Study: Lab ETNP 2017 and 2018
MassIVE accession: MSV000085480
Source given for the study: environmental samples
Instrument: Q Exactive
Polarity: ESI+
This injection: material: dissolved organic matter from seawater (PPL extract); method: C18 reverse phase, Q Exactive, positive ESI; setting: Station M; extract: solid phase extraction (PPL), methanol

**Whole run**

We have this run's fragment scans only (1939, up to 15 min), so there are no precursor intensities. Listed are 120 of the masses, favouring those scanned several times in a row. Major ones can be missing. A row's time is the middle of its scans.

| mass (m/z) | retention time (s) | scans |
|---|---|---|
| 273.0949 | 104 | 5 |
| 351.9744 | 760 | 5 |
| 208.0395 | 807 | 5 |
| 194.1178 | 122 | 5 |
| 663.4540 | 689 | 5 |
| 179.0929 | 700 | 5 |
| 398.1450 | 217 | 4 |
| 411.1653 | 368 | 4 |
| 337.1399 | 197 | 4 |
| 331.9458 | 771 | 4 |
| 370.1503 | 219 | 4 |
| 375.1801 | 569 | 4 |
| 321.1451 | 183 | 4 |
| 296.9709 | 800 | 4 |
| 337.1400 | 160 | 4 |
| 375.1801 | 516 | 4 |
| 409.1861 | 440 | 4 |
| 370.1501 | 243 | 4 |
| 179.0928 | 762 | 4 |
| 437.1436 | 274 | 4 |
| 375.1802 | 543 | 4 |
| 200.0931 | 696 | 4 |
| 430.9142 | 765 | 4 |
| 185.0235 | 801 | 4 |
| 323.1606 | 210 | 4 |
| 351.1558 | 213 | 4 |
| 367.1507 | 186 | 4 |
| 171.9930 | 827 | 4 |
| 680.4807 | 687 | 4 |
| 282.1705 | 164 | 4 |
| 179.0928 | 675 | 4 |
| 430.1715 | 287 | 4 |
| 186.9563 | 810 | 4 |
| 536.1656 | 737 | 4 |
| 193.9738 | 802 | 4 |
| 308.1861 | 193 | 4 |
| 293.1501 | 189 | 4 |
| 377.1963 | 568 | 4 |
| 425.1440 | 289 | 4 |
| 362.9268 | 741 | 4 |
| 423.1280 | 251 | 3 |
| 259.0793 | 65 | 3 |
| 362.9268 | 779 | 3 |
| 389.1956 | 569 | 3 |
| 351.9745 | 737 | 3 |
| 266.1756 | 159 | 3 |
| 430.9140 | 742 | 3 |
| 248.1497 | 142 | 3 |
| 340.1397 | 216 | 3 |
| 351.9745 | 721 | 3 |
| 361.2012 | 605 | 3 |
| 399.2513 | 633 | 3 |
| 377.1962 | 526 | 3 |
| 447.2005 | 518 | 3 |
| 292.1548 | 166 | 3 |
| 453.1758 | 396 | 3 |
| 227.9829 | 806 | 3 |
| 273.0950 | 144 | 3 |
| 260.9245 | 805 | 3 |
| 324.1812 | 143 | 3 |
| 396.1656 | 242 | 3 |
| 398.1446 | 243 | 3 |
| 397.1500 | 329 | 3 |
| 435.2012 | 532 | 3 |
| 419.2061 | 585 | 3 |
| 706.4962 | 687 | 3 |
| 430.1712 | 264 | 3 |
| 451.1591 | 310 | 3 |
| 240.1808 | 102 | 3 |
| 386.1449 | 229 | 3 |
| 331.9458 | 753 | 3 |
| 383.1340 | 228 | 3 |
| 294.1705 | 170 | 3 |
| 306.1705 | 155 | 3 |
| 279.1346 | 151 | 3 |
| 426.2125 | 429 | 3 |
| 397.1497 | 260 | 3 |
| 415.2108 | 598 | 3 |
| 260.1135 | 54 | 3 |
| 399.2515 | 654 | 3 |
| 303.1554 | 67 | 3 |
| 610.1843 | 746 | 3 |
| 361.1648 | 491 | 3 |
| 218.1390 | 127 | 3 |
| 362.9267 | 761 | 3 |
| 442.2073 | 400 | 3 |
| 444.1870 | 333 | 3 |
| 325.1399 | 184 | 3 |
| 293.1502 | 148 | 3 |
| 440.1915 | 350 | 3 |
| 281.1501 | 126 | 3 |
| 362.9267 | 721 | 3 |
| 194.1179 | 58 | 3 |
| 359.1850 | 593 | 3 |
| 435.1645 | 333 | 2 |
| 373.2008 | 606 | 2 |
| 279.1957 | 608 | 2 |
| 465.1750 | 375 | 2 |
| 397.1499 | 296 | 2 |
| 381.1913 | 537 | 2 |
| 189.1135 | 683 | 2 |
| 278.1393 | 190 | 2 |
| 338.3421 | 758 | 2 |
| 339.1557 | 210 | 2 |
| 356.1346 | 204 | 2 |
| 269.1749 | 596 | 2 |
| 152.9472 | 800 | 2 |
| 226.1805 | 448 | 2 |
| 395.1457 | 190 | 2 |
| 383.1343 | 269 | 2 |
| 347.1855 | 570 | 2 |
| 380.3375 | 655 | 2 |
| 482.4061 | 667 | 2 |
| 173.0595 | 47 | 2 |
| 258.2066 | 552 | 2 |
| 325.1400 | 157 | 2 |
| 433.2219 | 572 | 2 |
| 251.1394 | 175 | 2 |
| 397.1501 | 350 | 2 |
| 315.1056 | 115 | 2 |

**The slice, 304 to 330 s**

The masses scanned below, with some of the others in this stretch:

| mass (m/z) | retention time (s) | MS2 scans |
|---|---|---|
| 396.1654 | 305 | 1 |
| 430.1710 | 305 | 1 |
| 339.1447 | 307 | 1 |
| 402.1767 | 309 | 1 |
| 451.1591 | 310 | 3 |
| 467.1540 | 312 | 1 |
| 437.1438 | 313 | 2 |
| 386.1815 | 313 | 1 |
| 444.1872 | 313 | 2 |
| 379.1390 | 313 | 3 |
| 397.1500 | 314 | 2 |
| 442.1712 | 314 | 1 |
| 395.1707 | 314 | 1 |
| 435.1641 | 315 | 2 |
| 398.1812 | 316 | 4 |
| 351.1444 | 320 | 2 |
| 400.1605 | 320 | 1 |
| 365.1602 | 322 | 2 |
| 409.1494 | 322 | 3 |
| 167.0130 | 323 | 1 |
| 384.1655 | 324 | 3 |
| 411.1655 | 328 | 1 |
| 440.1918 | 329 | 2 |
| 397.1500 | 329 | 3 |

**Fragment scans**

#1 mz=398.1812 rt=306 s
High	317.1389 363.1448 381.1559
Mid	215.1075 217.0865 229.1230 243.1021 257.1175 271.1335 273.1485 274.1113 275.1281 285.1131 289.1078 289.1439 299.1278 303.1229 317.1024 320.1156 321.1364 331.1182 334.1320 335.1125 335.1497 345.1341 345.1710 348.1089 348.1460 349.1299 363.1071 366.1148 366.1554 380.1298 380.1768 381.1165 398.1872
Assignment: Ion C19H28NO8+, likely [M+NH4]+ of C19H24O8; structure open. Estimated probability 0.97.
Fragment ions: 215.1075 C14H15O2+ | 217.0865 C13H13O3+ | 229.1230 C15H17O2+ | 257.1175 C16H17O3+ | 271.1335 C17H19O3+ | 273.1485 C17H21O3+ | 275.1281 C16H19O4+ | 285.1131 C17H17O4+ | 289.1078 C16H17O5+ | 289.1439 C17H21O4+ | 299.1278 C18H19O4+ | 303.1229 C17H19O5+ | 317.1024 C17H17O6+ | 317.1389 C18H21O5+ | 331.1182 C18H19O6+ | 335.1125 C17H19O7+ | 335.1497 C18H23O6+ (CH5NO2 lost) | 345.1341 C19H21O6+ (2 H2O + NH3 lost) | 349.1299 C18H21O7+ | 363.1448 C19H23O7+ (H2O + NH3 lost) | 366.1554 C18H24NO7+ (CH4O lost) | 381.1559 C19H25O8+ (NH3 lost)

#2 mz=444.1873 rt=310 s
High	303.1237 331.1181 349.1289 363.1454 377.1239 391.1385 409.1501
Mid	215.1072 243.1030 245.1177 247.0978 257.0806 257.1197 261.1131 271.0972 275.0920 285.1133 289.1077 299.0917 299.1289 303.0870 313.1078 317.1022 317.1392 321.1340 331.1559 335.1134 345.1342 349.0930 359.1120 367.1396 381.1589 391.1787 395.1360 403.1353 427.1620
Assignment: Ion C20H30NO10+, likely [M+NH4]+ of C20H26O10; structure open. Estimated probability 0.96.
Fragment ions: 215.1072 C14H15O2+ | 245.1177 C15H17O3+ | 247.0978 C14H15O4+ | 261.1131 C15H17O4+ | 285.1133 C17H17O4+ | 299.0917 C17H15O5+ | 299.1289 C18H19O4+ | 303.1237 C17H19O5+ | 313.1078 C18H17O5+ | 317.1022 C17H17O6+ | 317.1392 C18H21O5+ | 321.1340 C17H21O6+ | 331.1181 C18H19O6+ | 335.1134 C17H19O7+ | 345.1342 C19H21O6+ | 349.0930 C17H17O8+ | 349.1289 C18H21O7+ | 359.1120 C19H19O7+ | 363.1454 C19H23O7+ | 367.1396 C18H23O8+ (C2H7NO2 lost) | 377.1239 C19H21O8+ | 391.1385 C20H23O8+ (2 H2O + NH3 lost) | 409.1501 C20H25O9+ (H2O + NH3 lost)

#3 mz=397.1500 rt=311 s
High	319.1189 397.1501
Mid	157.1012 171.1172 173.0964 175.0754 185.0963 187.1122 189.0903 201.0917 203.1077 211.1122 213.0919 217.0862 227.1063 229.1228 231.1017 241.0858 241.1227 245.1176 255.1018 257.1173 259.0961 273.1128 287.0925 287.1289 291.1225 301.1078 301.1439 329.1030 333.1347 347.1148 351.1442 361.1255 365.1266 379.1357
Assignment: Ion formula C19H25O9+; adduct and structure open. Estimated probability 1.00.
Fragment ions: 157.1012 C12H13+ | 171.1172 C13H15+ | 173.0964 C12H13O+ | 175.0754 C11H11O2+ | 185.0963 C13H13O+ | 187.1122 C13H15O+ | 189.0903 C12H13O2+ | 201.0917 C13H13O2+ | 203.1077 C13H15O2+ | 211.1122 C15H15O+ | 213.0919 C14H13O2+ | 217.0862 C13H13O3+ | 227.1063 C15H15O2+ | 229.1228 C15H17O2+ | 231.1017 C14H15O3+ | 241.1227 C16H17O2+ | 245.1176 C15H17O3+ | 255.1018 C16H15O3+ | 257.1173 C16H17O3+ | 259.0961 C15H15O4+ | 273.1128 C16H17O4+ | 287.0925 C16H15O5+ | 287.1289 C17H19O4+ | 291.1225 C16H19O5+ | 301.1078 C17H17O5+ | 301.1439 C18H21O4+ (CH4O5 lost) | 319.1189 C17H19O6+ (C2H6O3 lost) | 329.1030 C18H17O6+ | 333.1347 C18H21O6+ (CH2O2 + H2O lost) | 351.1442 C18H23O7+ (CH2O2 lost) | 397.1501 precursor

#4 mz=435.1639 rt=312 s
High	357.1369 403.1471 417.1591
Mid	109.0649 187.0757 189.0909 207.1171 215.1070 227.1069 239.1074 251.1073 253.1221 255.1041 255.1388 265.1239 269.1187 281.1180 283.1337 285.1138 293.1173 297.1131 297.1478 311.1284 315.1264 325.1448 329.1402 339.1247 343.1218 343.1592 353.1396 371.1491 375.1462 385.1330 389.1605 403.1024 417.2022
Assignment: Ion formula probably C22H27O9+. This scan alone may not settle the call.

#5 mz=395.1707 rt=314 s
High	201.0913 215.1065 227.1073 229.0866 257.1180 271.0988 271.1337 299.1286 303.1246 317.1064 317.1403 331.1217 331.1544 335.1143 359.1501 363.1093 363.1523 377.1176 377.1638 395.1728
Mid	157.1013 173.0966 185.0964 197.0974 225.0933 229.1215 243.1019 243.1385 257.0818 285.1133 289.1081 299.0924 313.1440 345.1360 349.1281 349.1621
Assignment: Ion C20H27O8+, likely [M+H]+ of C20H26O8; structure open. Estimated probability 0.92.
Fragment ions: 157.1013 C12H13+ | 173.0966 C12H13O+ | 185.0964 C13H13O+ | 201.0913 C13H13O2+ | 215.1065 C14H15O2+ | 227.1073 C15H15O2+ | 229.0866 C14H13O3+ | 243.1019 C15H15O3+ | 243.1385 C16H19O2+ | 257.1180 C16H17O3+ | 271.1337 C17H19O3+ | 285.1133 C17H17O4+ | 289.1081 C16H17O5+ | 299.0924 C17H15O5+ | 299.1286 C18H19O4+ | 313.1440 C19H21O4+ | 331.1544 C19H23O5+ (CH2O2 + H2O lost) | 349.1281 C18H21O7+ (C2H6O lost) | 359.1501 C20H23O6+ (2 H2O lost) | 395.1728 precursor

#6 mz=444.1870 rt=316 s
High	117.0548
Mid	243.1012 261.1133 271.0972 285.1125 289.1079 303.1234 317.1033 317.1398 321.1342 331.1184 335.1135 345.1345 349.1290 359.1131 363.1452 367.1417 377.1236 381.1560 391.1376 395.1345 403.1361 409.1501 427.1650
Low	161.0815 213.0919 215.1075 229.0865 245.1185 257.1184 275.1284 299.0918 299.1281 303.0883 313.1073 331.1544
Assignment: Ion C20H30NO10+, likely [M+NH4]+ of C20H26O10; structure open. Estimated probability 0.98.
Fragment ions: 117.0548 C5H9O3+ | 161.0815 C7H13O4+ | 213.0919 C14H13O2+ | 215.1075 C14H15O2+ | 229.0865 C14H13O3+ | 243.1012 C15H15O3+ | 261.1133 C15H17O4+ | 275.1284 C16H19O4+ | 285.1125 C17H17O4+ | 299.0918 C17H15O5+ | 299.1281 C18H19O4+ | 303.1234 C17H19O5+ | 313.1073 C18H17O5+ | 317.1033 C17H17O6+ | 317.1398 C18H21O5+ | 321.1342 C17H21O6+ | 331.1184 C18H19O6+ | 331.1544 C19H23O5+ | 335.1135 C17H19O7+ | 345.1345 C19H21O6+ | 349.1290 C18H21O7+ | 359.1131 C19H19O7+ | 363.1452 C19H23O7+ | 377.1236 C19H21O8+ | 381.1560 C19H25O8+ (CH5NO2 lost) | 395.1345 C19H23O9+ | 409.1501 C20H25O9+ (H2O + NH3 lost)

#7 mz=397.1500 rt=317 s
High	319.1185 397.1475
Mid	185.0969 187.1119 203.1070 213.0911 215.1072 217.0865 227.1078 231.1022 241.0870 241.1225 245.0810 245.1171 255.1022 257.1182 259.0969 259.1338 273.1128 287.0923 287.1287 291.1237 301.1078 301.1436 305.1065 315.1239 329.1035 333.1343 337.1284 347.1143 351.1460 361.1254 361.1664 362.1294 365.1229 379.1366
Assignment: Ion formula C19H25O9+; adduct and structure open. Estimated probability 1.00.
Fragment ions: 185.0969 C13H13O+ | 187.1119 C13H15O+ | 203.1070 C13H15O2+ | 213.0911 C14H13O2+ | 215.1072 C14H15O2+ | 217.0865 C13H13O3+ | 227.1078 C15H15O2+ | 231.1022 C14H15O3+ | 241.1225 C16H17O2+ | 245.0810 C14H13O4+ | 245.1171 C15H17O3+ | 255.1022 C16H15O3+ | 257.1182 C16H17O3+ | 259.0969 C15H15O4+ | 259.1338 C16H19O3+ | 273.1128 C16H17O4+ | 287.0923 C16H15O5+ | 287.1287 C17H19O4+ | 291.1237 C16H19O5+ | 301.1078 C17H17O5+ | 301.1436 C18H21O4+ (CH4O5 lost) | 315.1239 C18H19O5+ | 319.1185 C17H19O6+ (C2H6O3 lost) | 329.1035 C18H17O6+ | 333.1343 C18H21O6+ (CH2O2 + H2O lost) | 337.1284 C17H21O7+ (C2H4O2 lost) | 365.1229 C18H21O8+ (CH4O lost) | 397.1475 precursor

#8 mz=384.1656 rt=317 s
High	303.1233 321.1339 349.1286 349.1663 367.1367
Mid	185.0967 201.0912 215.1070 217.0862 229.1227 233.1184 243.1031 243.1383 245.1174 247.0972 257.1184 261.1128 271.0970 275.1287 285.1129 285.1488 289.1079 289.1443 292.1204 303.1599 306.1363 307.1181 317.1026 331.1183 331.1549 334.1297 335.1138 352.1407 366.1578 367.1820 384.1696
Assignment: Ion formula C18H26NO8+; adduct and structure open. Estimated probability 1.00.
Fragment ions: 185.0967 C13H13O+ | 201.0912 C13H13O2+ | 215.1070 C14H15O2+ | 217.0862 C13H13O3+ | 229.1227 C15H17O2+ | 233.1184 C14H17O3+ | 243.1383 C16H19O2+ | 245.1174 C15H17O3+ | 247.0972 C14H15O4+ | 257.1184 C16H17O3+ | 261.1128 C15H17O4+ | 271.0970 C16H15O4+ | 275.1287 C16H19O4+ | 285.1129 C17H17O4+ | 289.1079 C16H17O5+ | 289.1443 C17H21O4+ (CH5NO4 lost) | 303.1233 C17H19O5+ | 307.1181 C16H19O6+ (C2H7NO2 lost) | 317.1026 C17H17O6+ | 321.1339 C17H21O6+ (CH5NO2 lost) | 331.1183 C18H19O6+ (2 H2O + NH3 lost) | 334.1297 C17H20NO6+ | 335.1138 C17H19O7+ | 349.1286 C18H21O7+ (H2O + NH3 lost) | 352.1407 C17H22NO7+ (CH4O lost) | 384.1696 precursor

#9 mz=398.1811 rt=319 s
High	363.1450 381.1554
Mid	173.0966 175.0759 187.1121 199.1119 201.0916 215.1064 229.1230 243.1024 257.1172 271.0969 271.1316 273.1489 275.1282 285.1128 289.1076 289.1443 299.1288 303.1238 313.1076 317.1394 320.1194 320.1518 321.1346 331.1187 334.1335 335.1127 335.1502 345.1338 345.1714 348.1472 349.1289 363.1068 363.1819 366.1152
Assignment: Ion C19H28NO8+, likely [M+NH4]+ of C19H24O8; structure open. Estimated probability 0.97.
Fragment ions: 173.0966 C12H13O+ | 175.0759 C11H11O2+ | 187.1121 C13H15O+ | 199.1119 C14H15O+ | 201.0916 C13H13O2+ | 215.1064 C14H15O2+ | 229.1230 C15H17O2+ | 257.1172 C16H17O3+ | 271.0969 C16H15O4+ | 273.1489 C17H21O3+ | 275.1282 C16H19O4+ | 285.1128 C17H17O4+ | 289.1076 C16H17O5+ | 289.1443 C17H21O4+ | 299.1288 C18H19O4+ | 303.1238 C17H19O5+ | 313.1076 C18H17O5+ | 317.1394 C18H21O5+ | 321.1346 C17H21O6+ (C2H7NO2 lost) | 331.1187 C18H19O6+ | 335.1127 C17H19O7+ | 335.1502 C18H23O6+ (CH5NO2 lost) | 345.1338 C19H21O6+ (2 H2O + NH3 lost) | 349.1289 C18H21O7+ | 363.1450 C19H23O7+ (H2O + NH3 lost) | 381.1554 C19H25O8+ (NH3 lost)

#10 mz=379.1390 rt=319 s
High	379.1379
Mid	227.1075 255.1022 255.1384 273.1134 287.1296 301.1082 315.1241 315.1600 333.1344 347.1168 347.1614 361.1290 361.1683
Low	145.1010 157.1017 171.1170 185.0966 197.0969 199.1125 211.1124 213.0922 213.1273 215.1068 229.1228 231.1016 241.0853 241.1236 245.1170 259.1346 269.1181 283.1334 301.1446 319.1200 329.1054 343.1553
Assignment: Ion formula C19H23O8+; adduct and structure open. Estimated probability 0.99.
Fragment ions: 145.1010 C11H13+ | 157.1017 C12H13+ | 171.1170 C13H15+ | 185.0966 C13H13O+ | 197.0969 C14H13O+ | 199.1125 C14H15O+ | 211.1124 C15H15O+ | 213.0922 C14H13O2+ | 213.1273 C15H17O+ | 215.1068 C14H15O2+ | 227.1075 C15H15O2+ | 229.1228 C15H17O2+ | 231.1016 C14H15O3+ | 241.0853 C15H13O3+ | 241.1236 C16H17O2+ | 245.1170 C15H17O3+ | 255.1022 C16H15O3+ | 255.1384 C17H19O2+ | 269.1181 C17H17O3+ | 273.1134 C16H17O4+ | 283.1334 C18H19O3+ (CH4O5 lost) | 301.1082 C17H17O5+ (C2H6O3 lost) | 301.1446 C18H21O4+ (CH2O4 lost) | 315.1241 C18H19O5+ (CH2O2 + H2O lost) | 333.1344 C18H21O6+ (CH2O2 lost) | 361.1290 C19H21O7+ (H2O lost) | 379.1379 precursor

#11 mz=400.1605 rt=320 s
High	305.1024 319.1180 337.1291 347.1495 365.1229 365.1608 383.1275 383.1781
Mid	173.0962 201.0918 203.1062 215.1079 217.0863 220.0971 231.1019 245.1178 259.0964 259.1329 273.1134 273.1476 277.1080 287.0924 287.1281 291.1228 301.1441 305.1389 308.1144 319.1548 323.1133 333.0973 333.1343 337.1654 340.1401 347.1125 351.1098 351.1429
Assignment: Ion formula C18H26NO9+; adduct and structure open. Estimated probability 1.00.
Fragment ions: 173.0962 C12H13O+ | 201.0918 C13H13O2+ | 203.1062 C13H15O2+ | 215.1079 C14H15O2+ | 217.0863 C13H13O3+ | 220.0971 C12H14NO3+ | 231.1019 C14H15O3+ | 245.1178 C15H17O3+ | 259.0964 C15H15O4+ | 259.1329 C16H19O3+ | 273.1134 C16H17O4+ | 277.1080 C15H17O5+ | 287.0924 C16H15O5+ | 287.1281 C17H19O4+ | 291.1228 C16H19O5+ | 305.1024 C16H17O6+ | 305.1389 C17H21O5+ (CH5NO4 lost) | 319.1180 C17H19O6+ | 323.1133 C16H19O7+ (C2H7NO2 lost) | 333.0973 C17H17O7+ | 337.1291 C17H21O7+ (CH5NO2 lost) | 340.1401 C16H22NO7+ (C2H4O2 lost) | 347.1125 C18H19O7+ (2 H2O + NH3 lost) | 365.1229 C18H21O8+ (H2O + NH3 lost)

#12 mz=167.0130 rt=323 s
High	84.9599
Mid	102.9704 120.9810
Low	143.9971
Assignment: Likely inorganic or metal-containing ion. Estimated probability 0.80.

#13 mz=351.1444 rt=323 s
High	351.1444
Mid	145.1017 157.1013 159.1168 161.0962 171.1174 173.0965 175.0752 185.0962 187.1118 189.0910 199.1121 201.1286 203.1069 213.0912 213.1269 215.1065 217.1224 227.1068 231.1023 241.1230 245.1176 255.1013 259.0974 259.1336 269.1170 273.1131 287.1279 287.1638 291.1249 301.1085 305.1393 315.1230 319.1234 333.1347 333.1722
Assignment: Ion formula C18H23O7+; adduct and structure open. Estimated probability 1.00.
Fragment ions: 145.1017 C11H13+ | 157.1013 C12H13+ | 159.1168 C12H15+ | 161.0962 C11H13O+ | 171.1174 C13H15+ | 173.0965 C12H13O+ | 175.0752 C11H11O2+ | 185.0962 C13H13O+ | 187.1118 C13H15O+ | 189.0910 C12H13O2+ | 199.1121 C14H15O+ | 201.1286 C14H17O+ | 203.1069 C13H15O2+ | 213.0912 C14H13O2+ | 213.1269 C15H17O+ | 215.1065 C14H15O2+ | 217.1224 C14H17O2+ | 227.1068 C15H15O2+ | 231.1023 C14H15O3+ | 241.1230 C16H17O2+ | 245.1176 C15H17O3+ | 255.1013 C16H15O3+ | 259.0974 C15H15O4+ (C3H8O3 lost) | 259.1336 C16H19O3+ (C2H4O4 lost) | 269.1170 C17H17O3+ | 273.1131 C16H17O4+ (C2H6O3 lost) | 287.1279 C17H19O4+ (CH2O2 + H2O lost) | 301.1085 C17H17O5+ | 305.1393 C17H21O5+ (CH2O2 lost) | 315.1230 C18H19O5+ (2 H2O lost) | 333.1347 C18H21O6+ (H2O lost) | 351.1444 precursor

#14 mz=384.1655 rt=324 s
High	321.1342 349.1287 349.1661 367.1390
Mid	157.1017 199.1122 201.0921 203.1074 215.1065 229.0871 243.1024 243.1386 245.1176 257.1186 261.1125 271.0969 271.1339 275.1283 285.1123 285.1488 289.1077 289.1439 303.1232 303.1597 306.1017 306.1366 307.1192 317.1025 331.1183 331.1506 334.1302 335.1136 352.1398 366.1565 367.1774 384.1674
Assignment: Ion formula C18H26NO8+; adduct and structure open. Estimated probability 1.00.
Fragment ions: 157.1017 C12H13+ | 199.1122 C14H15O+ | 201.0921 C13H13O2+ | 203.1074 C13H15O2+ | 215.1065 C14H15O2+ | 243.1024 C15H15O3+ | 243.1386 C16H19O2+ | 245.1176 C15H17O3+ | 261.1125 C15H17O4+ | 271.0969 C16H15O4+ | 271.1339 C17H19O3+ | 275.1283 C16H19O4+ | 285.1123 C17H17O4+ | 289.1077 C16H17O5+ | 289.1439 C17H21O4+ (CH5NO4 lost) | 303.1232 C17H19O5+ | 317.1025 C17H17O6+ | 321.1342 C17H21O6+ (CH5NO2 lost) | 331.1183 C18H19O6+ (2 H2O + NH3 lost) | 335.1136 C17H19O7+ | 349.1287 C18H21O7+ (H2O + NH3 lost) | 352.1398 C17H22NO7+ (CH4O lost) | 367.1390 C18H23O8+ (NH3 lost) | 384.1674 precursor

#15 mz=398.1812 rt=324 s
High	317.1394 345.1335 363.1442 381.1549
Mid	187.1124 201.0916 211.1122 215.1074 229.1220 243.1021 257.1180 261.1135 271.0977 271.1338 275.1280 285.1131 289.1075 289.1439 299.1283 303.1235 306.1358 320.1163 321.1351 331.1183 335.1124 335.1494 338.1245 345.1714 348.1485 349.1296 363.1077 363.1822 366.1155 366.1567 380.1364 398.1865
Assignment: Ion C19H28NO8+, likely [M+NH4]+ of C19H24O8; structure open. Estimated probability 0.96.
Fragment ions: 187.1124 C13H15O+ | 201.0916 C13H13O2+ | 211.1122 C15H15O+ | 215.1074 C14H15O2+ | 229.1220 C15H17O2+ | 257.1180 C16H17O3+ | 271.0977 C16H15O4+ | 271.1338 C17H19O3+ | 275.1280 C16H19O4+ | 285.1131 C17H17O4+ | 289.1075 C16H17O5+ | 289.1439 C17H21O4+ | 299.1283 C18H19O4+ | 303.1235 C17H19O5+ | 317.1394 C18H21O5+ | 331.1183 C18H19O6+ | 335.1124 C17H19O7+ | 335.1494 C18H23O6+ (CH5NO2 lost) | 338.1245 C16H20NO7+ (C3H8O lost) | 345.1335 C19H21O6+ (2 H2O + NH3 lost) | 349.1296 C18H21O7+ | 363.1442 C19H23O7+ (H2O + NH3 lost) | 381.1549 C19H25O8+ (NH3 lost)

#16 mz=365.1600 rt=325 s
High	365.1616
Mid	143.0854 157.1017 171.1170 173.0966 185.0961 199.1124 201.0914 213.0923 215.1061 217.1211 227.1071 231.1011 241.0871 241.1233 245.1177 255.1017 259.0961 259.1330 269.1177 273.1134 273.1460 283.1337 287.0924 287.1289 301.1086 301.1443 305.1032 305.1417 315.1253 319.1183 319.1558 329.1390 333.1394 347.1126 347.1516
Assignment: Ion C19H25O7+, likely [M+H]+ of C19H24O7; structure open. Estimated probability 0.97.
Fragment ions: 143.0854 C11H11+ | 157.1017 C12H13+ | 171.1170 C13H15+ | 173.0966 C12H13O+ | 185.0961 C13H13O+ | 199.1124 C14H15O+ | 201.0914 C13H13O2+ | 215.1061 C14H15O2+ | 227.1071 C15H15O2+ | 231.1011 C14H15O3+ | 241.1233 C16H17O2+ | 245.1177 C15H17O3+ | 255.1017 C16H15O3+ | 259.0961 C15H15O4+ | 259.1330 C16H19O3+ | 269.1177 C17H17O3+ | 273.1134 C16H17O4+ (C3H8O3 lost) | 283.1337 C18H19O3+ | 287.0924 C16H15O5+ | 287.1289 C17H19O4+ (C2H6O3 lost) | 301.1443 C18H21O4+ (CH2O2 + H2O lost) | 305.1032 C16H17O6+ (C3H8O lost) | 319.1183 C17H19O6+ (C2H6O lost) | 329.1390 C19H21O5+ (2 H2O lost) | 365.1616 precursor

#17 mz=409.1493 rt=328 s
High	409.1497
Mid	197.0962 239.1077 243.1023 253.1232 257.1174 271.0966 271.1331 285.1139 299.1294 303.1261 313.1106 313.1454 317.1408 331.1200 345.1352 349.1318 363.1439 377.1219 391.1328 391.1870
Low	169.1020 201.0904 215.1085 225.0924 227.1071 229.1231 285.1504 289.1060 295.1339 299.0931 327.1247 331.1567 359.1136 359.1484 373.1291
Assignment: Ion C20H25O9+, likely [M+H]+ of C20H24O9; structure open.

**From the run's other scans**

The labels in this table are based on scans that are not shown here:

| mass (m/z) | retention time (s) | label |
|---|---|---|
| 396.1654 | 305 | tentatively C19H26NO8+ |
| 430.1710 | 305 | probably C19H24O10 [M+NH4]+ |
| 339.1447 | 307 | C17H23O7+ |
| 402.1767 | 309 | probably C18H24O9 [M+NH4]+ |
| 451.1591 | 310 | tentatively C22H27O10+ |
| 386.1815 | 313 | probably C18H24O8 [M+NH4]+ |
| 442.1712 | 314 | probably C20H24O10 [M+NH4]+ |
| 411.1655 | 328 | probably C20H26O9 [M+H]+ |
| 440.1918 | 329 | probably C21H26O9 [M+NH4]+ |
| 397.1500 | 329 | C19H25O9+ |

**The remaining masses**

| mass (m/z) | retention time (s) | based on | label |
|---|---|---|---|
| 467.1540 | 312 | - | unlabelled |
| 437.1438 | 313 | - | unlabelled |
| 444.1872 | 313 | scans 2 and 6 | probably C20H26O10 [M+NH4]+ |
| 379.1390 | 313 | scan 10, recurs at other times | C19H23O8+ (perhaps background, or a peak's tail) |
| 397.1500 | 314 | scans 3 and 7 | C19H25O9+ |
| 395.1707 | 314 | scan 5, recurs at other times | probably C20H26O8 [M+H]+ (perhaps background, or a peak's tail) |
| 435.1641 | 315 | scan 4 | tentatively C22H27O9+ |
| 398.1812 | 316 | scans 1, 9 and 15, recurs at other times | probably C19H24O8 [M+NH4]+ (perhaps background, or a peak's tail) |
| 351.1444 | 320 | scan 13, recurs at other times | C18H23O7+ (perhaps background, or a peak's tail) |
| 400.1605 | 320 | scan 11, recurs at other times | C18H26NO9+ (perhaps background, or a peak's tail) |
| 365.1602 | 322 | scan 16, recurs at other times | probably C19H24O7 [M+H]+ (perhaps background, or a peak's tail) |
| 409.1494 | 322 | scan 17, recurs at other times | probably C20H24O9 [M+H]+ (perhaps background, or a peak's tail) |
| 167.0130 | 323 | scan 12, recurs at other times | probably an inorganic or metal-containing ion (perhaps background, or a peak's tail) |
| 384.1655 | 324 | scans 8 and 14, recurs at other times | C18H26NO8+ (perhaps background, or a peak's tail) |